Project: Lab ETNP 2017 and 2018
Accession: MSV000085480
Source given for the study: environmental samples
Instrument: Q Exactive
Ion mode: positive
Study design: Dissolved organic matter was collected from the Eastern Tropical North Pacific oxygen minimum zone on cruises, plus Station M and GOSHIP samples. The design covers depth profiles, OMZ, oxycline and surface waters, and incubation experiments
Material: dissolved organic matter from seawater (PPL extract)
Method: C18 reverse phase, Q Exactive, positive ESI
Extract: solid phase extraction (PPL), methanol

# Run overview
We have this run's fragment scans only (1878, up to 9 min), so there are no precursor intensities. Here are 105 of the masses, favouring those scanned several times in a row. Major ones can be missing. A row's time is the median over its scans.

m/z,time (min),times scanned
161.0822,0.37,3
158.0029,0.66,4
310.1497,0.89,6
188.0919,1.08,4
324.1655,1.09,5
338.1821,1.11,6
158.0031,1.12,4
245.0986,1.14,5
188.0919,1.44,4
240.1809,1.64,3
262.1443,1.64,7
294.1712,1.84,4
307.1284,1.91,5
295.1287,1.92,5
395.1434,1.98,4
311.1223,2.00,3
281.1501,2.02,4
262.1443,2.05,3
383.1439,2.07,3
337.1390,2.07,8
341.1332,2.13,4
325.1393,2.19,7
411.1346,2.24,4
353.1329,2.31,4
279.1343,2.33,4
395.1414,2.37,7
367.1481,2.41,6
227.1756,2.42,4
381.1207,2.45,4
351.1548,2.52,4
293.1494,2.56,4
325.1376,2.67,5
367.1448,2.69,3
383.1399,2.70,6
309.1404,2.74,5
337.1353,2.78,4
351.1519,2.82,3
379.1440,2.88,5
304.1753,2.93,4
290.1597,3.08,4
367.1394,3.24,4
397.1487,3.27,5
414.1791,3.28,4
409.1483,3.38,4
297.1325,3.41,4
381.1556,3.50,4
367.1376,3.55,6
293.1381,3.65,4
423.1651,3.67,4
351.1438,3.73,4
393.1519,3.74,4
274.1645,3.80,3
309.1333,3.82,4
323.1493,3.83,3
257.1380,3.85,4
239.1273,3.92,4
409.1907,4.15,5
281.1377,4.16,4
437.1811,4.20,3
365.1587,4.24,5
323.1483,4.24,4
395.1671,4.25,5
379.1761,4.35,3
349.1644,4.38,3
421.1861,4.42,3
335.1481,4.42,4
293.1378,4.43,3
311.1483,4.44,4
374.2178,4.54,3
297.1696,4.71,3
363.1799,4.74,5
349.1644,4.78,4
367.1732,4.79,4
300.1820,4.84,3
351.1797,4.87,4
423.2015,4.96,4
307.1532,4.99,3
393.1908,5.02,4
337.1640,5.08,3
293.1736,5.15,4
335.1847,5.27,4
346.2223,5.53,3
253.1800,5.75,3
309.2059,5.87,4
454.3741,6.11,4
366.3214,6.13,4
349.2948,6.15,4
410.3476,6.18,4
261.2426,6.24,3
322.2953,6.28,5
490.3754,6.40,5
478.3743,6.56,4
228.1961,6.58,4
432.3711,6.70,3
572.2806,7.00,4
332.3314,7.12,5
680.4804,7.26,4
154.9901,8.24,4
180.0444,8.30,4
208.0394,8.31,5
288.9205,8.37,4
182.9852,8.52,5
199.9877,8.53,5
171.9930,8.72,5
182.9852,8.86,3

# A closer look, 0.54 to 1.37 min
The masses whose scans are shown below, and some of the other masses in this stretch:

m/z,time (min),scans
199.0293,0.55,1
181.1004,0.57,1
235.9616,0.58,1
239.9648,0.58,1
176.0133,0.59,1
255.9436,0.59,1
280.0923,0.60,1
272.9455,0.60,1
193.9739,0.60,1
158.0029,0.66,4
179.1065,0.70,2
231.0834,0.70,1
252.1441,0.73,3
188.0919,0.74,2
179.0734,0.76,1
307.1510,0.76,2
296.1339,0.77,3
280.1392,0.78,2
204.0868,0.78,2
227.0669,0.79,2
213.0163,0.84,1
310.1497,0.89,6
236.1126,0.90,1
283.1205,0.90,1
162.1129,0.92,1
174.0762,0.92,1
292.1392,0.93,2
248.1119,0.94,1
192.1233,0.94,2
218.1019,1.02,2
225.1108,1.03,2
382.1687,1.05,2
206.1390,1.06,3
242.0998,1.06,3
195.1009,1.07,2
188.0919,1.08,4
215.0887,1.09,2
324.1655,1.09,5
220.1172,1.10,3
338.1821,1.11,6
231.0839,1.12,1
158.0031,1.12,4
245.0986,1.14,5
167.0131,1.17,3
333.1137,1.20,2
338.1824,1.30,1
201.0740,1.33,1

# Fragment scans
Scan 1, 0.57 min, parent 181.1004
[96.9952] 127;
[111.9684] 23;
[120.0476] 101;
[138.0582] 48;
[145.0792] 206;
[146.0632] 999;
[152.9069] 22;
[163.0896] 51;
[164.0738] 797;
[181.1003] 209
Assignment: C6H17N2O2S+; most likely C6H16N2O2S as [M+H]+. No structure assigned. Estimated probability 0.77.
Peaks:
  120.0476: C4H10NOS+ loss of C2H7NO
  138.0582: C4H12NO2S+ loss of C2H5N
  145.0792: C6H13N2S+ loss of 2 H2O
  146.0632: C6H12NOS+ loss of H2O + NH3
  163.0896: C6H15N2OS+ loss of H2O
  164.0738: C6H14NO2S+ loss of NH3
  181.1003: C6H17N2O2S+ (precursor)

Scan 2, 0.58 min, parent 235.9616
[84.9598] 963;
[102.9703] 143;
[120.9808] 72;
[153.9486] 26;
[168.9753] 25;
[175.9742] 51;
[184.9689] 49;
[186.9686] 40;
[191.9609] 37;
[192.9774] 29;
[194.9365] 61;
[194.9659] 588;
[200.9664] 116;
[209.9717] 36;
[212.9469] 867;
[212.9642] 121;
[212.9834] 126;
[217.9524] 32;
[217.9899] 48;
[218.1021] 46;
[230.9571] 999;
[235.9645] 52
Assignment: Likely inorganic or metal-containing ion. Estimated probability 0.80.

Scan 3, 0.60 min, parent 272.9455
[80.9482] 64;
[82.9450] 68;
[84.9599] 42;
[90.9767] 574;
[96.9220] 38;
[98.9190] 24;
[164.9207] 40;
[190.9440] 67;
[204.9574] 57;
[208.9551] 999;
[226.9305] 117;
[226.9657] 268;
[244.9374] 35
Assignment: Likely inorganic or metal-containing ion. Estimated probability 0.80.

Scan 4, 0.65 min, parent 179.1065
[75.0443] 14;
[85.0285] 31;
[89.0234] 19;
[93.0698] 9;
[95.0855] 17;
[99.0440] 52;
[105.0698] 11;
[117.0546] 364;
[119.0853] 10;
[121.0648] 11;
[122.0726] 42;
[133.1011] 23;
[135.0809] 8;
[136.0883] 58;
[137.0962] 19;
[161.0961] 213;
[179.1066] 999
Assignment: C11H15O2+; most likely C11H14O2 as [M+H]+. No structure assigned. Estimated probability 0.87.
Peaks:
  85.0285: C4H5O2+ loss of C7H10
  95.0855: C7H11+ loss of C4H4O2
  99.0440: C5H7O2+ loss of C6H8
  122.0726: C8H10O+•
  133.1011: C10H13+ loss of CH2O2
  136.0883: C9H12O+•
  137.0962: C9H13O+ loss of C2H2O
  161.0961: C11H13O+ loss of H2O
  179.1066: C11H15O2+ (precursor)
Chance of each structure for C11H14O2 [M+H]+:
  CC12CCC(=O)C=C1CCCC2=O, p=9%
  4,7a-dimethyl-2,3,6,7-tetrahydroindene-1,5-dione, CC1=C2CCC(=O)C2(C)CCC1=O, p=4%
  5-acetyl-4,6,6-trimethylcyclohexa-2,4-dien-1-one, CC(=O)C1=C(C)C=CC(=O)C1(C)C, p=3%
  something else, p=84%

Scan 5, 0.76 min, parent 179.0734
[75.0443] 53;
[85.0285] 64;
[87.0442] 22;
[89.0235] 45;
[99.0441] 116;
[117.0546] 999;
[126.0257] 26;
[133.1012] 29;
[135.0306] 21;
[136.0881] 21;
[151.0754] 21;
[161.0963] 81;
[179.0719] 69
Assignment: (4-carboxy-3-hydroxybutyl)-dimethylsulfanium, C[S+](C)CCC(O)CC(=O)O or a close isomer (C7H15O3S, [M]+). Estimated probability 0.93.
Peaks:
  75.0443: C3H7O2+
  85.0285: C4H5O2+
  89.0235: C3H5O3+ loss of C4H10S
  99.0441: C5H7O2+
  117.0546: C5H9O3+ loss of C2H6S
  179.0719: C7H15O3S+ (precursor)

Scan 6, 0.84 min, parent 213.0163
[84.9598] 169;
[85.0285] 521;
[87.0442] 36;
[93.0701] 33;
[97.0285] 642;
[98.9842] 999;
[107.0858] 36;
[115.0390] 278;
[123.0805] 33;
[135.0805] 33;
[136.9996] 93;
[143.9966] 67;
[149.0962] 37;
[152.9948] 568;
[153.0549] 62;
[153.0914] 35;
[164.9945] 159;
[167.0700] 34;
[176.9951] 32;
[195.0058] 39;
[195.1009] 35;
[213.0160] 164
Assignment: Composition C5H10O7P+; not identified further. Estimated probability 1.00.
Peaks:
  85.0285: C4H5O2+
  97.0285: C5H5O2+
  98.9842: H4O4P+
  115.0390: C5H7O3+ loss of H3PO4
  136.9996: C3H6O4P+ loss of C2H4O3
  152.9948: C3H6O5P+ loss of C2H4O2
  164.9945: C4H6O5P+ loss of CH4O2
  213.0160: C5H10O7P+ (precursor)

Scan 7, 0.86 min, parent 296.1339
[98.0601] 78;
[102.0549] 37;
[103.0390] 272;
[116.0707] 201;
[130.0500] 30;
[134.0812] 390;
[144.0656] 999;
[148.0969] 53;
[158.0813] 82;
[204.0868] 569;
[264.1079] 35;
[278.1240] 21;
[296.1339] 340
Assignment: Composition C11H22NO8+; not identified further. Estimated probability 0.91.
Peaks:
  98.0601: C5H8NO+
  103.0390: C4H7O3+
  116.0707: C5H10NO2+
  134.0812: C5H12NO3+
  144.0656: C6H10NO3+
  148.0969: C6H14NO3+
  158.0813: C7H12NO3+
  204.0868: C8H14NO5+ loss of C3H8O3
  296.1339: C11H22NO8+ (precursor)

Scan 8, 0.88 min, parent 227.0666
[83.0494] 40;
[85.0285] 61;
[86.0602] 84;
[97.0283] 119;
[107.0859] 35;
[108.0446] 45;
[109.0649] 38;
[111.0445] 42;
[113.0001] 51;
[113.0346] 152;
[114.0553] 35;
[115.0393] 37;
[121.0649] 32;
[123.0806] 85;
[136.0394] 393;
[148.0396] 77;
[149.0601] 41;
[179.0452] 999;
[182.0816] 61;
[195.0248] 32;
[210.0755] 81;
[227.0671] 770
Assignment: C9H11N2O5+; most likely C9H10N2O5 as [M+H]+. No structure assigned. Estimated probability 0.78.
Peaks:
  85.0285: C4H5O2+
  86.0602: C4H8NO+
  97.0283: C5H5O2+
  108.0446: C6H6NO+
  111.0445: C6H7O2+
  113.0346: C4H5N2O2+
  136.0394: C7H6NO2+ loss of C2H5NO3
  148.0396: C8H6NO2+ loss of CH5NO3
  179.0452: C8H7N2O3+ loss of CH4O2
  227.0671: C9H11N2O5+ (precursor)

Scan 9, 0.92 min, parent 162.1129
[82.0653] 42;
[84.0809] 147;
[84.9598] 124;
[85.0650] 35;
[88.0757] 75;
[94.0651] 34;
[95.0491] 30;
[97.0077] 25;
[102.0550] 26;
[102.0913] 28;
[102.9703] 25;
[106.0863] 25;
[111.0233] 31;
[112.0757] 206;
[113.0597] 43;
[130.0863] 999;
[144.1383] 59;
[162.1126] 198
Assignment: Composition C7H16NO3+; not identified further. Estimated probability 1.00.
Peaks:
  82.0653: C5H8N+
  84.0809: C5H10N+ loss of C2H6O3
  88.0757: C4H10NO+ loss of C3H6O2
  112.0757: C6H10NO+
  113.0597: C6H9O2+
  130.0863: C6H12NO2+ loss of CH4O
  162.1126: C7H16NO3+ (precursor)

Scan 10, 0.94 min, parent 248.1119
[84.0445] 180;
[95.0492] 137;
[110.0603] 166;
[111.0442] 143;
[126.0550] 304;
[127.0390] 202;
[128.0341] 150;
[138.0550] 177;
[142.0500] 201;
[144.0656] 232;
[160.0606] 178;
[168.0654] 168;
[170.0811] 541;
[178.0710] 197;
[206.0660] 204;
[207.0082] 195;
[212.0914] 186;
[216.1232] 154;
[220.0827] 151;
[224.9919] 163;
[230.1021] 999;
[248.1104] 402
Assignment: C10H18NO6+; most likely C10H17NO6 as [M+H]+. No structure assigned. Estimated probability 0.78.
Peaks:
  84.0445: C4H6NO+
  95.0492: C6H7O+
  110.0603: C6H8NO+
  111.0442: C6H7O2+
  126.0550: C6H8NO2+
  127.0390: C6H7O3+
  128.0341: C5H6NO3+
  138.0550: C7H8NO2+
  142.0500: C6H8NO3+
  144.0656: C6H10NO3+
  160.0606: C6H10NO4+ loss of C4H8O2
  168.0654: C8H10NO3+
  170.0811: C8H12NO3+ loss of C2H6O3
  178.0710: C6H12NO5+ loss of C4H6O
  206.0660: C7H12NO6+ loss of C3H6
  212.0914: C10H14NO4+ loss of 2 H2O
  230.1021: C10H16NO5+ loss of H2O
  248.1104: C10H18NO6+ (precursor)

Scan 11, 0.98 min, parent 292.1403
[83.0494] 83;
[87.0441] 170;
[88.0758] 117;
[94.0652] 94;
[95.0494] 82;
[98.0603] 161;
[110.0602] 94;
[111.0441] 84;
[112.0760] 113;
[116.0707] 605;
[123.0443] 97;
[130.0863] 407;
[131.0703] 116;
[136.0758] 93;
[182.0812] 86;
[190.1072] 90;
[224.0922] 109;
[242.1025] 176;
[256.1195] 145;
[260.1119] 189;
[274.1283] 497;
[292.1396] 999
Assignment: Composition C12H22NO7+; not identified further. Estimated probability 0.99.
Peaks:
  83.0494: C5H7O+
  87.0441: C4H7O2+
  88.0758: C4H10NO+
  94.0652: C6H8N+
  95.0494: C6H7O+
  98.0603: C5H8NO+
  110.0602: C6H8NO+
  111.0441: C6H7O2+
  112.0760: C6H10NO+
  116.0707: C5H10NO2+
  123.0443: C7H7O2+
  130.0863: C6H12NO2+
  131.0703: C6H11O3+
  136.0758: C8H10NO+
  182.0812: C9H12NO3+
  190.1072: C8H16NO4+
  224.0922: C11H14NO4+
  242.1025: C11H16NO5+
  260.1119: C11H18NO6+ loss of CH4O
  274.1283: C12H20NO6+ loss of H2O
  292.1396: C12H22NO7+ (precursor)

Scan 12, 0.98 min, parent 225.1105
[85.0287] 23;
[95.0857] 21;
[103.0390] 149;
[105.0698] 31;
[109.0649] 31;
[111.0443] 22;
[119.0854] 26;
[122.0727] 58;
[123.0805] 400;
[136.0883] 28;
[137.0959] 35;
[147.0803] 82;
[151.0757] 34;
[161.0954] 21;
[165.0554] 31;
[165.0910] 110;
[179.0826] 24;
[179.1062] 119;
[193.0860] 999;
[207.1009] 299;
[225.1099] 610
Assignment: Ion formula probably C10H18NaO4+. The call may need more than this one scan.

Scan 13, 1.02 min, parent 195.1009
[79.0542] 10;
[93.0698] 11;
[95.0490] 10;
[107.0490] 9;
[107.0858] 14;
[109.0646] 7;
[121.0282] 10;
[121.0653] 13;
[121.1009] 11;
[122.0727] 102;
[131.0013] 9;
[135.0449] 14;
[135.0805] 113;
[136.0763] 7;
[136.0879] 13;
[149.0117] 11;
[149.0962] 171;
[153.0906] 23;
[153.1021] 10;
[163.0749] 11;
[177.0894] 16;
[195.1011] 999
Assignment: C11H15O3+; most likely C11H14O3 as [M+H]+. No structure assigned. Estimated probability 0.94.
Peaks:
  79.0542: C6H7+
  93.0698: C7H9+
  95.0490: C6H7O+
  107.0490: C7H7O+ loss of C4H8O2
  107.0858: C8H11+ loss of C3H4O3
  121.0282: C7H5O2+ loss of C4H10O
  121.0653: C8H9O+ loss of C3H6O2
  122.0727: C8H10O+•
  135.0449: C8H7O2+ loss of C3H8O
  135.0805: C9H11O+ loss of C2H4O2
  149.0962: C10H13O+ loss of CH2O2
  153.0906: C9H13O2+ loss of C2H2O
  163.0749: C10H11O2+ loss of CH4O
  195.1011: C11H15O3+ (precursor)
Chance of each structure for C11H14O3 [M+H]+:
  Anisyl propionate, CCC(=O)OCc1ccc(OC)cc1, p=15%
  something else, p=85%

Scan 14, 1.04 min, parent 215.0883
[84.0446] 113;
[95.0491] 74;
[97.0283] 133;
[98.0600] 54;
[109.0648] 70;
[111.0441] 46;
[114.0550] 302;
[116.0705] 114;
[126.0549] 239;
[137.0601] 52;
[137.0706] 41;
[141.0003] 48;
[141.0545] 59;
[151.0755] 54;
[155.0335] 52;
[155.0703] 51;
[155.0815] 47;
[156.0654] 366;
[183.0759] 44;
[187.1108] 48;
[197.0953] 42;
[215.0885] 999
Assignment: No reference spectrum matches. Formula: undetermined. Fragments with one fitting formula: 156.0654 C7H10NO3+, 155.0815 C7H11N2O2+, 141.0545 C7H9O3+, 98.0600 C5H8NO+.

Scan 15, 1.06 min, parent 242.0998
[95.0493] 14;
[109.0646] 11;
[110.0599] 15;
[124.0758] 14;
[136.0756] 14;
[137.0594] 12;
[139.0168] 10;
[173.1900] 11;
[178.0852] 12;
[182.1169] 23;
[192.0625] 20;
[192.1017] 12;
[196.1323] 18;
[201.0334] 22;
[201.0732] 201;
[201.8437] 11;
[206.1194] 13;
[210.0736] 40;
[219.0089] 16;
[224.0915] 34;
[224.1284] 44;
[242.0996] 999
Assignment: Ion formula probably C9H17NNaO5+. Estimated probability 0.76.
Peaks:
  95.0493: C6H7O+
  109.0646: C7H9O+
  110.0599: C6H8NO+
  124.0758: C7H10NO+
  136.0756: C8H10NO+
  137.0594: C8H9O2+
  201.0732: C7H14NaO5+ loss of C2H3N
  210.0736: C8H13NNaO4+ loss of CH4O
  242.0996: C9H17NNaO5+ (precursor)

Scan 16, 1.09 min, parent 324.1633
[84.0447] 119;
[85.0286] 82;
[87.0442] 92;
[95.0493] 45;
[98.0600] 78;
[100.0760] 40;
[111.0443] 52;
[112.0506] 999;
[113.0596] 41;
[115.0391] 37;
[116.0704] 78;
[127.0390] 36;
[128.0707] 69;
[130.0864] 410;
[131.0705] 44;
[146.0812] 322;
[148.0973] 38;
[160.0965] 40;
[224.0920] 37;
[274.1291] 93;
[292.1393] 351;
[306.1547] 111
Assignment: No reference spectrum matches. Formula: undetermined. Fragments with one fitting formula: 146.0812 C6H12NO3+, 130.0864 C6H12NO2+, 128.0707 C6H10NO2+, 116.0704 C5H10NO2+, 112.0506 C4H6N3O+, 111.0443 C6H7O2+, 98.0600 C5H8NO+, 87.0442 C4H7O2+, 85.0286 C4H5O2+, 84.0447 C4H6NO+.

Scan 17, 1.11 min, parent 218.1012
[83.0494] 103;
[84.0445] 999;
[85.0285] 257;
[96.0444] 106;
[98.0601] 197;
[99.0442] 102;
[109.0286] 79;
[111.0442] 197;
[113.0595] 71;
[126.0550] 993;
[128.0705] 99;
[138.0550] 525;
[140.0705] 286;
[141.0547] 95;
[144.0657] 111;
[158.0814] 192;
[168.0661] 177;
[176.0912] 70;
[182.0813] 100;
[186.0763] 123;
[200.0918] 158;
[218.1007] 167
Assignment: C9H16NO5+; most likely C9H15NO5 as [M+H]+. No structure assigned. Estimated probability 0.77.
Peaks:
  83.0494: C5H7O+
  84.0445: C4H6NO+
  85.0285: C4H5O2+
  96.0444: C5H6NO+
  98.0601: C5H8NO+
  99.0442: C5H7O2+
  109.0286: C6H5O2+
  111.0442: C6H7O2+
  113.0595: C6H9O2+
  126.0550: C6H8NO2+ loss of C3H8O3
  128.0705: C6H10NO2+ loss of C3H6O3
  138.0550: C7H8NO2+
  140.0705: C7H10NO2+ loss of C2H6O3
  141.0547: C7H9O3+ loss of C2H7NO2
  144.0657: C6H10NO3+ loss of C3H6O2
  158.0814: C7H12NO3+ loss of C2H4O2
  168.0661: C8H10NO3+
  176.0912: C7H14NO4+ loss of C2H2O
  182.0813: C9H12NO3+ loss of 2 H2O
  186.0763: C8H12NO4+ loss of CH4O
  200.0918: C9H14NO4+ loss of H2O
  218.1007: C9H16NO5+ (precursor)

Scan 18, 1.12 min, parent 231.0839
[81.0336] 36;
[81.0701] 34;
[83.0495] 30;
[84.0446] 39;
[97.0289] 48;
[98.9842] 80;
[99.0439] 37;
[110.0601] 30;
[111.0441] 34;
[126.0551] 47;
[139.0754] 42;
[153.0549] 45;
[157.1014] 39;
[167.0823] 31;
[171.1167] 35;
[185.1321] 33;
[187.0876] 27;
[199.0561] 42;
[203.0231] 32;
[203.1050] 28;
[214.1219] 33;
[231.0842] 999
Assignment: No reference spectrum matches. Formula: undetermined. Fragments with one fitting formula: 171.1167 C13H15+, 157.1014 C12H13+, 126.0551 C6H8NO2+, 110.0601 C6H8NO+, 84.0446 C4H6NO+, 81.0701 C6H9+, 81.0336 C5H5O+. Possible markers: 84.0446 (glutamate or glutamine fragment).

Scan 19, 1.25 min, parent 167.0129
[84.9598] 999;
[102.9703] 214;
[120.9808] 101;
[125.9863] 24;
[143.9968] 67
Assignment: Likely inorganic or metal-containing ion. Estimated probability 0.80.

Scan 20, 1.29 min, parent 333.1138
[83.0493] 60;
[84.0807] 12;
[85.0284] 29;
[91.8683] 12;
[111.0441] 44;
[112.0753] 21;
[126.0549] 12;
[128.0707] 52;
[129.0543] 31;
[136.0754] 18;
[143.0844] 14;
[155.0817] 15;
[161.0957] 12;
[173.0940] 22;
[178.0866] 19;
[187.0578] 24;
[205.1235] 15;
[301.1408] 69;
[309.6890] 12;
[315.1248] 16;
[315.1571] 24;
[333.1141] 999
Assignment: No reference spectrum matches. Formula: undetermined. Fragments with one fitting formula: 128.0707 C6H10NO2+, 126.0549 C6H8NO2+, 111.0441 C6H7O2+, 85.0284 C4H5O2+, 84.0807 C5H10N+, 83.0493 C5H7O+. Possible markers: 84.0807 (lysine or pipecolate immonium).

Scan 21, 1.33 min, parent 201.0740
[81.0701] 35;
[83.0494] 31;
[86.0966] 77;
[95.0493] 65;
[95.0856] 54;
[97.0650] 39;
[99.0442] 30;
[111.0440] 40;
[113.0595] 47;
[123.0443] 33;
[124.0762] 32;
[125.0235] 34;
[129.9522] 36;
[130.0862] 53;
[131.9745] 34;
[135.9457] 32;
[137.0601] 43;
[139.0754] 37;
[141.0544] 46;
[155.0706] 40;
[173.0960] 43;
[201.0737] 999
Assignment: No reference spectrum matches. Formula: undetermined. Fragments with one fitting formula: 125.0235 C6H5O3+, 124.0762 C7H10NO+, 123.0443 C7H7O2+, 111.0440 C6H7O2+, 99.0442 C5H7O2+, 97.0650 C6H9O+, 95.0856 C7H11+, 95.0493 C6H7O+, 83.0494 C5H7O+, 81.0701 C6H9+.

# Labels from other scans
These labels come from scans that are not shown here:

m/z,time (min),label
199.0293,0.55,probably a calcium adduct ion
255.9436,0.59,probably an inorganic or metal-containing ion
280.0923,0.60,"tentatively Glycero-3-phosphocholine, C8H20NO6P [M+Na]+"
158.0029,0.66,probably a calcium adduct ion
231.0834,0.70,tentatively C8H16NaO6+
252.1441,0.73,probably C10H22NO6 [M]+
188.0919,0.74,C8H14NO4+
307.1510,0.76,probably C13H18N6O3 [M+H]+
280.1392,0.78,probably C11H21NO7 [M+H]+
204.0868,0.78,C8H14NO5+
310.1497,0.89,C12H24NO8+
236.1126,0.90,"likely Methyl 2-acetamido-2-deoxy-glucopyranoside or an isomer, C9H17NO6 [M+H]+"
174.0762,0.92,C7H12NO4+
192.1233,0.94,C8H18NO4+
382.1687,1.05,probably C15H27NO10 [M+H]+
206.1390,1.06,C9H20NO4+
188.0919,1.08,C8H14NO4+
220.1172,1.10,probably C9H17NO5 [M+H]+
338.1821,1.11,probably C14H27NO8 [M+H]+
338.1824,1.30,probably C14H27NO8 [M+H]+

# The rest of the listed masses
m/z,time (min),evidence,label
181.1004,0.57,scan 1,probably C6H16N2O2S [M+H]+
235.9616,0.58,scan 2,probably an inorganic or metal-containing ion
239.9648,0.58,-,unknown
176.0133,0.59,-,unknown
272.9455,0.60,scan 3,probably an inorganic or metal-containing ion
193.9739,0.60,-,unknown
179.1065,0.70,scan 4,probably C11H14O2 [M+H]+
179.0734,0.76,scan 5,"(4-carboxy-3-hydroxybutyl)-dimethylsulfanium or an isomer, C7H15O3S [M]+"
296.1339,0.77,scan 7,C11H22NO8+
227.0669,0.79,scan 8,probably C9H10N2O5 [M+H]+
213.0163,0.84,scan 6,C5H10O7P+
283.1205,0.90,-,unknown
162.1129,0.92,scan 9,C7H16NO3+
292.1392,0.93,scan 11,C12H22NO7+
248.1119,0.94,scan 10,probably C10H17NO6 [M+H]+
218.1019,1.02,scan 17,probably C9H15NO5 [M+H]+
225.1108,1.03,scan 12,tentatively C10H18NaO4+
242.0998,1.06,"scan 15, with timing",probably [M+Na]+ of the molecule that gives 220.1172 (C9H17NO5)
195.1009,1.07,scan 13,probably C11H14O3 [M+H]+
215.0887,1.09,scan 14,unknown
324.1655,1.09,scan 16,unknown
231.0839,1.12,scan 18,unknown
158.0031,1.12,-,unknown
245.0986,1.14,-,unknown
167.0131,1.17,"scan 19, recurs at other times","probably an inorganic or metal-containing ion (perhaps background, or a peak's tail)"
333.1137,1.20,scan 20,unknown
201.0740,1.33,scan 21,unknown

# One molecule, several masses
- At 1.10 min, 2 masses probably come from one molecule, C9H17NO5: 220.1172 [M+H]+ and 242.0998 [M+Na]+.